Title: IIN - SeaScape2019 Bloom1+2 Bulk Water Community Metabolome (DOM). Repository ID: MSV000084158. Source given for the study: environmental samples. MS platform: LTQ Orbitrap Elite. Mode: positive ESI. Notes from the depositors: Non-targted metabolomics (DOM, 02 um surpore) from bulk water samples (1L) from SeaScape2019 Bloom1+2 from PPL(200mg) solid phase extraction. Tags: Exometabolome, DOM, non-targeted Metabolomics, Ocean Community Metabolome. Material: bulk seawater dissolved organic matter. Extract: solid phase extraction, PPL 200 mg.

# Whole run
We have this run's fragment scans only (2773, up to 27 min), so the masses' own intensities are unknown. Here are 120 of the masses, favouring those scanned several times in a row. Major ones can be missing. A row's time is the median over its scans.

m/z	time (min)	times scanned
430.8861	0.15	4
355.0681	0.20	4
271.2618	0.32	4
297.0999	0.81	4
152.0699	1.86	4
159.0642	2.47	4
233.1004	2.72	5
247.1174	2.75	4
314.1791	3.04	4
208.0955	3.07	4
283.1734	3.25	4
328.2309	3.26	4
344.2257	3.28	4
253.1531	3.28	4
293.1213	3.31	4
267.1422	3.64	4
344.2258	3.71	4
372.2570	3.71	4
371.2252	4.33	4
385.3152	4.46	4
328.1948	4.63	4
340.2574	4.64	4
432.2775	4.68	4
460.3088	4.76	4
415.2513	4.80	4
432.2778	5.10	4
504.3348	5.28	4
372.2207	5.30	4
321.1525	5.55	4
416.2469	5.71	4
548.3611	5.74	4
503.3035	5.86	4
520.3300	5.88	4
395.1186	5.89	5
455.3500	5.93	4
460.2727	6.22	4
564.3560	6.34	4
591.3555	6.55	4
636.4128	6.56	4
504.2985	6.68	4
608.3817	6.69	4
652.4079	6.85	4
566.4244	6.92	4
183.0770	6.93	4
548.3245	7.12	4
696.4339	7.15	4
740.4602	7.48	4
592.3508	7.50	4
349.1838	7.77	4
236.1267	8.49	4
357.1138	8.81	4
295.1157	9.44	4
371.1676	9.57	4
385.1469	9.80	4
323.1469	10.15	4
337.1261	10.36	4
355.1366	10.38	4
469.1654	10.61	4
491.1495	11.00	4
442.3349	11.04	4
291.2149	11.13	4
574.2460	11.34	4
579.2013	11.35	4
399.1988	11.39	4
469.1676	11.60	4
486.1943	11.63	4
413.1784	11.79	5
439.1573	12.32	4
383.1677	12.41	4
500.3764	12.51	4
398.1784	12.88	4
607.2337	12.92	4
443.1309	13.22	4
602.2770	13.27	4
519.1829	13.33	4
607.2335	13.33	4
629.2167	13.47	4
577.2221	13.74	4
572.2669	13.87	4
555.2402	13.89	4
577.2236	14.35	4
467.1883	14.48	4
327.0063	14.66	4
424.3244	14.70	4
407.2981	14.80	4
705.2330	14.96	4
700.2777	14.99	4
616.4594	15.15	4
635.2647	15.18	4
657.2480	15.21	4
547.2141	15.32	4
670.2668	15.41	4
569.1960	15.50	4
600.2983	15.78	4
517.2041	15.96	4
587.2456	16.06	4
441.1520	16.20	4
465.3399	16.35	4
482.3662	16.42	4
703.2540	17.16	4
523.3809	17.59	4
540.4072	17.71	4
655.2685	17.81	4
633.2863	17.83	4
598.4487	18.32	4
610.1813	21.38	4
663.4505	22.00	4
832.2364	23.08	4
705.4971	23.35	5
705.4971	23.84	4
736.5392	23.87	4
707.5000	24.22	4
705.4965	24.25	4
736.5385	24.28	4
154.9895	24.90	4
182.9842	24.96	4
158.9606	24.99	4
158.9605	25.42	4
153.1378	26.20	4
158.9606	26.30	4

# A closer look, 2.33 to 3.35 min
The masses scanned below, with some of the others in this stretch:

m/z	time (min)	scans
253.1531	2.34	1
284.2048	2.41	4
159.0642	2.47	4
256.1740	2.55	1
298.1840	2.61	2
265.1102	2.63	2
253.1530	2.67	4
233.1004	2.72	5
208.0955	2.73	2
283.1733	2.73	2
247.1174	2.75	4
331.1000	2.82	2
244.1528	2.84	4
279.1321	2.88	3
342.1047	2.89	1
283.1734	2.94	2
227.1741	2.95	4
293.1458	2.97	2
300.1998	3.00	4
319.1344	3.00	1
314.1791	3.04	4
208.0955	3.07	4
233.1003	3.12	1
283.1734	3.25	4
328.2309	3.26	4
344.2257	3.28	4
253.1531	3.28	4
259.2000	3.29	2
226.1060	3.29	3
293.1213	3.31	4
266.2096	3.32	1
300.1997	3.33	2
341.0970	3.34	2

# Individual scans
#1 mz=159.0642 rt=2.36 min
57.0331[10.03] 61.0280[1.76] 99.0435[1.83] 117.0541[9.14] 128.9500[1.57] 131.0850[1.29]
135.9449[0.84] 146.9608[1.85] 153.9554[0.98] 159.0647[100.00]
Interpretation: Ion C7H11O4+, likely [M+H]+ of C7H10O4; structure open. A better scan would help confirm this.
Possible structures (probability):
- 0.16 methyl (E)-4-acetyloxybut-3-enoate, COC(=O)CC=COC(C)=O as [M+H]+
- 0.11 2-acetyloxyprop-1-enyl acetate, CC(=O)OC=C(C)OC(C)=O as [M+H]+
- 0.09 methyl (Z)-2-hydroxy-4-oxohex-2-enoate, CCC(=O)C=C(O)C(=O)OC as [M+H]+
- 0.08 Glyceryl diacetate, CC(=O)OCC(CO)OC(C)=O as [M+H-H2O]+
- 0.05 (1-methoxy-3-oxobut-1-en-2-yl) acetate, COC=C(OC(C)=O)C(C)=O as [M+H]+
- 0.51 other
Peak assignments:
- m/z 159.0647 C7H11O4+ precursor
- m/z 117.0541 C5H9O3+
- m/z 99.0435 C5H7O2+
- m/z 61.0280 C2H5O2+
- m/z 57.0331 C3H5O+

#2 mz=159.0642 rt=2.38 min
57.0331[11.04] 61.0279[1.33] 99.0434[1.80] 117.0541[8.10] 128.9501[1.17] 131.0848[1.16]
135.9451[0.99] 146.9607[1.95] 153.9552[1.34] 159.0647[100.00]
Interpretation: Ion C7H11O4+, likely [M+H]+ of C7H10O4; structure open. A better scan would help confirm this.
Possible structures (probability):
- 0.16 methyl (E)-4-acetyloxybut-3-enoate, COC(=O)CC=COC(C)=O as [M+H]+
- 0.11 2-acetyloxyprop-1-enyl acetate, CC(=O)OC=C(C)OC(C)=O as [M+H]+
- 0.09 methyl (Z)-2-hydroxy-4-oxohex-2-enoate, CCC(=O)C=C(O)C(=O)OC as [M+H]+
- 0.08 Glyceryl diacetate, CC(=O)OCC(CO)OC(C)=O as [M+H-H2O]+
- 0.05 (1-methoxy-3-oxobut-1-en-2-yl) acetate, COC=C(OC(C)=O)C(C)=O as [M+H]+
- 0.51 other
Peak assignments:
- m/z 159.0647 C7H11O4+ precursor
- m/z 117.0541 C5H9O3+
- m/z 99.0434 C5H7O2+
- m/z 61.0279 C2H5O2+
- m/z 57.0331 C3H5O+

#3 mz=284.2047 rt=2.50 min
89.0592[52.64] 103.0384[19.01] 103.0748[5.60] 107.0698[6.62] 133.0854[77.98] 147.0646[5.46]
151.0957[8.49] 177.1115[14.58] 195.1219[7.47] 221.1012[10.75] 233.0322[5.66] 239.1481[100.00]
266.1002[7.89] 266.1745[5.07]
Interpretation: [M+NH4]+ of C12H26O6; best candidate, uncertain: 3,6,9,12,15-Pentaoxaheptadecan-1-ol, CCOCCOCCOCCOCCOCCO. Likely class: Organooxygen compounds.
Possible structures for C12H26O6 [M+NH4]+ (probability):
- 0.52 3,6,9,12,15-Pentaoxaheptadecan-1-ol, CCOCCOCCOCCOCCOCCO
- 0.48 other
Peak assignments:
- m/z 239.1481 C10H23O6+
- m/z 195.1219 C8H19O5+
- m/z 151.0957 C6H15O4+
- m/z 147.0646 C6H11O4+
- m/z 133.0854 C6H13O3+
- m/z 107.0698 C4H11O3+
- m/z 103.0748 C5H11O2+
- m/z 103.0384 C4H7O3+
- m/z 89.0592 C4H9O2+

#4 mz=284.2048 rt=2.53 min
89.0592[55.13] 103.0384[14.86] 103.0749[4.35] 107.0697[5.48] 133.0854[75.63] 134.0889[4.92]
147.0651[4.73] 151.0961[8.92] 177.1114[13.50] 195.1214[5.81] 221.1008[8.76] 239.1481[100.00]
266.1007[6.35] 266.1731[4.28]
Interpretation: [M+NH4]+ of C12H26O6; best candidate, uncertain: 3,6,9,12,15-Pentaoxaheptadecan-1-ol, CCOCCOCCOCCOCCOCCO. Likely class: Organooxygen compounds.
Possible structures for C12H26O6 [M+NH4]+ (probability):
- 0.53 3,6,9,12,15-Pentaoxaheptadecan-1-ol, CCOCCOCCOCCOCCOCCO
- 0.47 other
Peak assignments:
- m/z 239.1481 C10H23O6+
- m/z 195.1214 C8H19O5+
- m/z 151.0961 C6H15O4+
- m/z 147.0651 C6H11O4+
- m/z 133.0854 C6H13O3+
- m/z 107.0697 C4H11O3+
- m/z 103.0749 C5H11O2+
- m/z 103.0384 C4H7O3+
- m/z 89.0592 C4H9O2+

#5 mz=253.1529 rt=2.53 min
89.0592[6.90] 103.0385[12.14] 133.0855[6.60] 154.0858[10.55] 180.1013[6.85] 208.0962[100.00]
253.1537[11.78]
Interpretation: Ion C13H21N2O3+, likely [M+H]+ of C13H20N2O3; structure open.
Possible structures for C13H20N2O3 [M+H]+ (probability):
- 0.06 COc1ccc(OC(=O)N(C)C)c(CN(C)C)c1
- 0.04 COc1ccc(CN(C)C)c(OC(=O)N(C)C)c1
- 0.90 other
Peak assignments:
- m/z 253.1537 C13H21N2O3+ precursor
- m/z 208.0962 C11H14NO3+
- m/z 180.1013 C10H14NO2+
- m/z 154.0858 C8H12NO2+
- m/z 103.0385 C4H7O3+

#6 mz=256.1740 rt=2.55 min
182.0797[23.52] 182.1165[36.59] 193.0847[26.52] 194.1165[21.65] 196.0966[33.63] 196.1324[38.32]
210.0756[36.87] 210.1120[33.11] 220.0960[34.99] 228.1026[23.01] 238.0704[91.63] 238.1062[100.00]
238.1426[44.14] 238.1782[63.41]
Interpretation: Tentative composition C10H26NO6+. This ion alone may not settle the call.

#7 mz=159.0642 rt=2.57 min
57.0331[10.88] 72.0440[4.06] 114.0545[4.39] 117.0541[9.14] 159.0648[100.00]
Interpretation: The ion is C7H11O4+.
Peak assignments:
- m/z 159.0648 C7H11O4+ precursor
- m/z 117.0541 C5H9O3+
- m/z 57.0331 C3H5O+

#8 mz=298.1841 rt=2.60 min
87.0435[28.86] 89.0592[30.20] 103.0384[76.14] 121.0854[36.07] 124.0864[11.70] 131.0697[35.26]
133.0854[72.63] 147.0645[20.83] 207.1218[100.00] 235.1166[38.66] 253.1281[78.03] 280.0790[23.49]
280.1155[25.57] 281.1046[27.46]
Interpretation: Ion C12H28NO7+, likely [M+NH4]+ of C12H24O7; structure open.
Possible structures for C12H24O7 [M+NH4]+ (probability):
- 0.26 CCOC(=O)COCCOCCOCCOCCO
- 0.74 other
Peak assignments:
- m/z 253.1281 C10H21O7+
- m/z 235.1166 C10H19O6+
- m/z 207.1218 C9H19O5+
- m/z 147.0645 C6H11O4+
- m/z 133.0854 C6H13O3+
- m/z 131.0697 C6H11O3+
- m/z 121.0854 C5H13O3+
- m/z 103.0384 C4H7O3+
- m/z 89.0592 C4H9O2+
- m/z 87.0435 C4H7O2+

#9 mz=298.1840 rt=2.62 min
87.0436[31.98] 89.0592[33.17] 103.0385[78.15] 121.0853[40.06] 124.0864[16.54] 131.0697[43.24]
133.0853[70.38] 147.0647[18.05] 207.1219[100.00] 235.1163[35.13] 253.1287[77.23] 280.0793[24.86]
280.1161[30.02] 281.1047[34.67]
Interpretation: Ion C12H28NO7+, likely [M+NH4]+ of C12H24O7; structure open.
Possible structures for C12H24O7 [M+NH4]+ (probability):
- 0.26 CCOC(=O)COCCOCCOCCOCCO
- 0.74 other
Peak assignments:
- m/z 235.1163 C10H19O6+
- m/z 207.1219 C9H19O5+
- m/z 147.0647 C6H11O4+
- m/z 133.0853 C6H13O3+
- m/z 131.0697 C6H11O3+
- m/z 121.0853 C5H13O3+
- m/z 103.0385 C4H7O3+
- m/z 89.0592 C4H9O2+
- m/z 87.0436 C4H7O2+

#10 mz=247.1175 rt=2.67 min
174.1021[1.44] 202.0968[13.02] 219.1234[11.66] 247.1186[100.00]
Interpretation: Ion C12H15N4O2+, likely [M+H]+ of C12H14N4O2; structure open.
Peak assignments:
- m/z 247.1186 C12H15N4O2+ precursor
- m/z 219.1234 C11H15N4O+
- m/z 202.0968 C11H12N3O+
- m/z 174.1021 C10H12N3+

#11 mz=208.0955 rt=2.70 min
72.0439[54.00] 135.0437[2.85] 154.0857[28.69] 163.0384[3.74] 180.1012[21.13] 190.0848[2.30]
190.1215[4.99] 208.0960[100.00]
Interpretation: The ion is C11H14NO3+.
Peak assignments:
- m/z 208.0960 C11H14NO3+ precursor
- m/z 190.0848 C11H12NO2+
- m/z 180.1012 C10H14NO2+
- m/z 163.0384 C9H7O3+
- m/z 154.0857 C8H12NO2+
- m/z 135.0437 C8H7O2+
- m/z 72.0439 C3H6NO+

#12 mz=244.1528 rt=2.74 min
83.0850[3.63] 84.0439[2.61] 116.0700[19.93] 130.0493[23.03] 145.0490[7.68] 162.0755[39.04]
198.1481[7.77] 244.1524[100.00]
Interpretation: The ion is C12H22NO4+.
Peak assignments:
- m/z 244.1524 C12H22NO4+ precursor
- m/z 198.1481 C11H20NO2+
- m/z 162.0755 C6H12NO4+
- m/z 145.0490 C6H9O4+
- m/z 130.0493 C5H8NO3+
- m/z 116.0700 C5H10NO2+
- m/z 84.0439 C4H6NO+
- m/z 83.0850 C6H11+

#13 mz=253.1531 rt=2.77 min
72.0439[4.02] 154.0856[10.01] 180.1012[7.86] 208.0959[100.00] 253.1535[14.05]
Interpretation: Ion C13H21N2O3+, likely [M+H]+ of C13H20N2O3; structure open.
Possible structures for C13H20N2O3 [M+H]+ (probability):
- 0.06 COc1ccc(OC(=O)N(C)C)c(CN(C)C)c1
- 0.04 COc1ccc(CN(C)C)c(OC(=O)N(C)C)c1
- 0.90 other
Peak assignments:
- m/z 253.1535 C13H21N2O3+ precursor
- m/z 208.0959 C11H14NO3+
- m/z 180.1012 C10H14NO2+
- m/z 154.0856 C8H12NO2+
- m/z 72.0439 C3H6NO+

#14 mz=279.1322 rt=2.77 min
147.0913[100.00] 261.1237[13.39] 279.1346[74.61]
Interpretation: [M+H]+ of C14H18N2O4, probably alpha-ribazole, Cc1cc2ncn(C3OC(CO)C(O)C3O)c2cc1C.
Possible structures for C14H18N2O4 [M+H]+ (probability):
- 0.81 alpha-ribazole, Cc1cc2ncn(C3OC(CO)C(O)C3O)c2cc1C
- 0.19 other
Peak assignments:
- m/z 279.1346 C14H19N2O4+ precursor
- m/z 147.0913 C9H11N2+

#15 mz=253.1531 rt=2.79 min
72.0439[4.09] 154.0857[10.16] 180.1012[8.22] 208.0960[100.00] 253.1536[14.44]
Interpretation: Ion C13H21N2O3+, likely [M+H]+ of C13H20N2O3; structure open.
Possible structures for C13H20N2O3 [M+H]+ (probability):
- 0.06 COc1ccc(OC(=O)N(C)C)c(CN(C)C)c1
- 0.04 COc1ccc(CN(C)C)c(OC(=O)N(C)C)c1
- 0.90 other
Peak assignments:
- m/z 253.1536 C13H21N2O3+ precursor
- m/z 208.0960 C11H14NO3+
- m/z 180.1012 C10H14NO2+
- m/z 154.0857 C8H12NO2+
- m/z 72.0439 C3H6NO+

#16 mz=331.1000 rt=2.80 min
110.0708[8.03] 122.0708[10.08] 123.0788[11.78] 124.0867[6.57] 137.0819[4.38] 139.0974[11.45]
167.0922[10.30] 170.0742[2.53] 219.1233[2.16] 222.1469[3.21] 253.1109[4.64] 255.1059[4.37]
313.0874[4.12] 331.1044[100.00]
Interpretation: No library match. Formula: undetermined. Low-mass fragments fit 167.0922 C7H11N4O+, 139.0974 C6H11N4+, 137.0819 C6H9N4+, 124.0867 C6H10N3+, 122.0708 C6H8N3+, 110.0708 C5H8N3+. Possible markers: 110.0708 (histidine immonium).

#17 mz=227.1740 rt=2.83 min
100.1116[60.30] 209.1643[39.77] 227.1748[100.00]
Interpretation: [M+H]+ of C12H22N2O2; best candidate, uncertain: 1,8-diazacyclotetradecane-2,7-dione, O=C1CCCCC(=O)NCCCCCCN1.
Possible structures for C12H22N2O2 [M+H]+ (probability):
- 0.65 1,8-diazacyclotetradecane-2,7-dione, O=C1CCCCC(=O)NCCCCCCN1
- 0.35 other
Peak assignments:
- m/z 227.1748 C12H23N2O2+ precursor
- m/z 209.1643 C12H21N2O+
- m/z 100.1116 C6H14N+

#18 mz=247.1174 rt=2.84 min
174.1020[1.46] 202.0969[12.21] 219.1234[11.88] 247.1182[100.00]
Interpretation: Ion C12H15N4O2+, likely [M+H]+ of C12H14N4O2; structure open.
Peak assignments:
- m/z 247.1182 C12H15N4O2+ precursor
- m/z 219.1234 C11H15N4O+
- m/z 202.0969 C11H12N3O+
- m/z 174.1020 C10H12N3+

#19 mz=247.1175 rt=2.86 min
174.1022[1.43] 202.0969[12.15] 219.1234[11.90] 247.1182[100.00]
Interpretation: Ion C12H15N4O2+, likely [M+H]+ of C12H14N4O2; structure open.
Peak assignments:
- m/z 247.1182 C12H15N4O2+ precursor
- m/z 219.1234 C11H15N4O+
- m/z 202.0969 C11H12N3O+
- m/z 174.1022 C10H12N3+

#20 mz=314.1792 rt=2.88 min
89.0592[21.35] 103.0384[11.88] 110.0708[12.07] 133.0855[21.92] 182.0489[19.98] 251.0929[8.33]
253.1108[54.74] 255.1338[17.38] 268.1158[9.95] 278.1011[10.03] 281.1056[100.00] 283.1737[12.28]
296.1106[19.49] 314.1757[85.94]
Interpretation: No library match. Formula: undetermined. Low-mass fragments fit 133.0855 C6H13O3+, 110.0708 C5H8N3+, 103.0384 C4H7O3+, 89.0592 C4H9O2+. Possible markers: 133.0855 (polyethylene glycol unit), 89.0592 (polyethylene glycol unit).

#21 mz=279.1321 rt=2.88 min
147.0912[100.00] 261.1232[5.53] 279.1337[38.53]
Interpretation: [M+H]+ of C14H18N2O4, probably alpha-ribazole, Cc1cc2ncn(C3OC(CO)C(O)C3O)c2cc1C. Likely class: Nucleoside and nucleotide analogues.
Possible structures for C14H18N2O4 [M+H]+ (probability):
- 0.81 alpha-ribazole, Cc1cc2ncn(C3OC(CO)C(O)C3O)c2cc1C
- 0.19 other
Peak assignments:
- m/z 279.1337 C14H19N2O4+ precursor
- m/z 261.1232 C14H17N2O3+
- m/z 147.0912 C9H11N2+

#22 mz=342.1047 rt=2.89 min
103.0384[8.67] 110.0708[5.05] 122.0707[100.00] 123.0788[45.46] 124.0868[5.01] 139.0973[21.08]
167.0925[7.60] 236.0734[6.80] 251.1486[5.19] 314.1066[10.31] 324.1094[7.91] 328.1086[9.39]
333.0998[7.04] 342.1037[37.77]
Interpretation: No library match. Formula: undetermined. Low-mass fragments fit 167.0925 C7H11N4O+, 139.0973 C6H11N4+, 124.0868 C6H10N3+, 122.0707 C6H8N3+, 110.0708 C5H8N3+, 103.0384 C4H7O3+.

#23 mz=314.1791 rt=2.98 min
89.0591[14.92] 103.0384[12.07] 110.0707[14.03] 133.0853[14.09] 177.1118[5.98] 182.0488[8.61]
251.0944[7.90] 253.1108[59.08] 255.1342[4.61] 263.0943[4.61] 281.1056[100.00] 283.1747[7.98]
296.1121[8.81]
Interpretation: Ion C12H28NO8+, likely [M+NH4]+ of C12H24O8; structure open. Some main peaks are unassigned, so the spectrum may be mixed.

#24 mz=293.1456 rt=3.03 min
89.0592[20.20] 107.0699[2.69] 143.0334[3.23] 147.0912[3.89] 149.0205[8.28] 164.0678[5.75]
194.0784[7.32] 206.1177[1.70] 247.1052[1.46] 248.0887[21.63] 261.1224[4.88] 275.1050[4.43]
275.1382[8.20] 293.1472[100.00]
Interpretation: The ion is C13H22N2NaO4+. This ion alone may not settle the call.
Peak assignments:
- m/z 293.1472 C13H22N2NaO4+ precursor
- m/z 248.0887 C11H15NNaO4+
- m/z 247.1052 C11H16N2NaO3+
- m/z 206.1177 C12H16NO2+
- m/z 194.0784 C8H13NNaO3+
- m/z 164.0678 C7H11NNaO2+
- m/z 149.0205 C6H6NaO3+
- m/z 147.0912 C9H11N2+
- m/z 143.0334 C6H7O4+
- m/z 107.0699 C4H11O3+
- m/z 89.0592 C4H9O2+

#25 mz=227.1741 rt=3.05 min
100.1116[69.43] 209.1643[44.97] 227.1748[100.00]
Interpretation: [M+H]+ of C12H22N2O2; best candidate, uncertain: 1,8-diazacyclotetradecane-2,7-dione, O=C1CCCCC(=O)NCCCCCCN1.
Possible structures for C12H22N2O2 [M+H]+ (probability):
- 0.65 1,8-diazacyclotetradecane-2,7-dione, O=C1CCCCC(=O)NCCCCCCN1
- 0.35 other
Peak assignments:
- m/z 227.1748 C12H23N2O2+ precursor
- m/z 209.1643 C12H21N2O+
- m/z 100.1116 C6H14N+

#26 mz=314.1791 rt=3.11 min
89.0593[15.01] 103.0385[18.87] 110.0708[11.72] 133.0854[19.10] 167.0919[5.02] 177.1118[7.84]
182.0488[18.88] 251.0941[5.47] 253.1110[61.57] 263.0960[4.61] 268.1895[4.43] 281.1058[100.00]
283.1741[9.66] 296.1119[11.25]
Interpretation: Ion C12H28NO8+, likely [M+NH4]+ of C12H24O8; structure open. Some main peaks are unassigned, so the spectrum may be mixed.

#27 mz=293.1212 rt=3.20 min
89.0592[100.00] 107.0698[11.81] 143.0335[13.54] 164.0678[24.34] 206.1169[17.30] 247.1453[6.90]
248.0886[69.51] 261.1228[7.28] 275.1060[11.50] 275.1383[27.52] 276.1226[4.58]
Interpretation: Ion C12H21O8+, likely [M+H]+ of C12H20O8; structure open.
Possible structures for C12H20O8 [M+H]+ (probability):
- 0.49 bis[2-(2-hydroxyethoxy)ethyl] (Z)-but-2-enedioate, O=C(C=CC(=O)OCCOCCO)OCCOCCO
- 0.04 bis(4,4-dihydroxybutyl) (Z)-but-2-enedioate, O=C(C=CC(=O)OCCCC(O)O)OCCCC(O)O
- 0.47 other
Peak assignments:
- m/z 143.0335 C6H7O4+
- m/z 107.0698 C4H11O3+
- m/z 89.0592 C4H9O2+

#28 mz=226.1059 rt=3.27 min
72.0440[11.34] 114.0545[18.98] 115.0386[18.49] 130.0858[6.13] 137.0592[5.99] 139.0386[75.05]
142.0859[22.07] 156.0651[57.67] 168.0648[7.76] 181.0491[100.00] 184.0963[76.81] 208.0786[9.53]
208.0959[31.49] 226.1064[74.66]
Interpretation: The ion is C11H16NO4+.
Peak assignments:
- m/z 226.1064 C11H16NO4+ precursor
- m/z 208.0959 C11H14NO3+
- m/z 184.0963 C9H14NO3+
- m/z 181.0491 C9H9O4+
- m/z 168.0648 C8H10NO3+
- m/z 156.0651 C7H10NO3+
- m/z 142.0859 C7H12NO2+
- m/z 139.0386 C7H7O3+
- m/z 137.0592 C8H9O2+
- m/z 130.0858 C6H12NO2+
- m/z 115.0386 C5H7O3+
- m/z 114.0545 C5H8NO2+
- m/z 72.0440 C3H6NO+

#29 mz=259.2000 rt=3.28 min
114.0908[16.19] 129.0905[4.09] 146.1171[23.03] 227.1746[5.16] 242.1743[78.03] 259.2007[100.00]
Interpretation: Ion C13H27N2O3+, likely [M+H]+ of C13H26N2O3; structure open. Likely class: Fatty Acyls.
Possible structures for C13H26N2O3 [M+H]+ (probability):
- 0.21 methyl 6-(6-aminohexanoylamino)hexanoate, COC(=O)CCCCCNC(=O)CCCCCN (in silico)
- 0.79 other
Peak assignments:
- m/z 259.2007 C13H27N2O3+ precursor
- m/z 242.1743 C13H24NO3+
- m/z 227.1746 C12H23N2O2+
- m/z 146.1171 C7H16NO2+
- m/z 129.0905 C7H13O2+
- m/z 114.0908 C6H12NO+

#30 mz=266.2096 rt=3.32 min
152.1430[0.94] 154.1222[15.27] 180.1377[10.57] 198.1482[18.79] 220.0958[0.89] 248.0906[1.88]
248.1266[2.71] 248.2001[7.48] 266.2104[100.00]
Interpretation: The ion is C16H28NO2+.
Peak assignments:
- m/z 266.2104 C16H28NO2+ precursor
- m/z 248.2001 C16H26NO+
- m/z 198.1482 C11H20NO2+
- m/z 180.1377 C11H18NO+
- m/z 154.1222 C9H16NO+
- m/z 152.1430 C10H18N+

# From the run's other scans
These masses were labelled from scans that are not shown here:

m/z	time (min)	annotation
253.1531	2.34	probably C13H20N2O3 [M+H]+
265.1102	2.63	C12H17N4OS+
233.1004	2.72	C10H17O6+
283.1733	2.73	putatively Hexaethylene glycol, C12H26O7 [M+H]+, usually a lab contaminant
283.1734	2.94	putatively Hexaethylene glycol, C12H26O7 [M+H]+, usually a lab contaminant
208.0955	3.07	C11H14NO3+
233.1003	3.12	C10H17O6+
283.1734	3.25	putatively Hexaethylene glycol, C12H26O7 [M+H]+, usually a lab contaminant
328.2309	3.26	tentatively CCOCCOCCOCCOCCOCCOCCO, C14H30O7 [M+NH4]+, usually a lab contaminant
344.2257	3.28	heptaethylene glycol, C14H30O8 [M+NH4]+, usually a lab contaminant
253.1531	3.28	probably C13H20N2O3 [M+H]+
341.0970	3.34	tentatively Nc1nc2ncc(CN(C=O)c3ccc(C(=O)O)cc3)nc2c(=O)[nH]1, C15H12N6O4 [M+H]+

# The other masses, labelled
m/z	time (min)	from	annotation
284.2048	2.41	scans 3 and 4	tentatively 3,6,9,12,15-Pentaoxaheptadecan-1-ol, C12H26O6 [M+NH4]+, usually a lab contaminant
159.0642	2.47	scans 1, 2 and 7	probably C7H10O4 [M+H]+
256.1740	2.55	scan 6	tentatively C10H26NO6+, in a PEG-type series, so probably a contaminant
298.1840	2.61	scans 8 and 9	probably C12H24O7 [M+NH4]+
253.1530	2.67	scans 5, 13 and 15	probably C13H20N2O3 [M+H]+
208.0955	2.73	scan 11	C11H14NO3+
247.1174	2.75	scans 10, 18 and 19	probably C12H14N4O2 [M+H]+
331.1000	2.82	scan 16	unlabelled
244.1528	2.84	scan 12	C12H22NO4+
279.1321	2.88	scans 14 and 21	likely alpha-ribazole, C14H18N2O4 [M+H]+
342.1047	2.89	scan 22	unlabelled
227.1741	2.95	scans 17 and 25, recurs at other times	tentatively 1,8-diazacyclotetradecane-2,7-dione, C12H22N2O2 [M+H]+, usually a lab contaminant (perhaps background, or a peak's tail)
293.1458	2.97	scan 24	probably C13H22N2NaO4+
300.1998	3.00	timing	probably [M+NH4]+ of the molecule that gives 283.1734 (putatively Hexaethylene glycol), usually a lab contaminant
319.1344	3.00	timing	probably [M+Na]+ of the molecule that gives 314.1791 (C12H24O8)
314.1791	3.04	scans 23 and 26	probably C12H24O8 [M+NH4]+ (the spectrum may be mixed)
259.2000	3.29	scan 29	probably C13H26N2O3 [M+H]+
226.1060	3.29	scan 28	C11H16NO4+
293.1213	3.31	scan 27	probably C12H20O8 [M+H]+
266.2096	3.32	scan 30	C16H28NO2+
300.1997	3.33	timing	probably [M+NH4]+ of the molecule that gives 283.1734 (putatively Hexaethylene glycol), usually a lab contaminant

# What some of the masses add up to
- At 2.94 min, 2 masses probably come from one molecule, putatively Hexaethylene glycol (C12H26O7), usually a lab contaminant: 283.1734 [M+H]+ and 300.1998 [M+NH4]+.
- At 3.04 min, 2 masses probably come from one molecule, C12H24O8: 314.1791 [M+NH4]+ and 319.1344 [M+Na]+.
- At 3.25 min, 2 masses probably come from one molecule, putatively Hexaethylene glycol (C12H26O7), usually a lab contaminant: 283.1734 [M+H]+ and 300.1997 [M+NH4]+.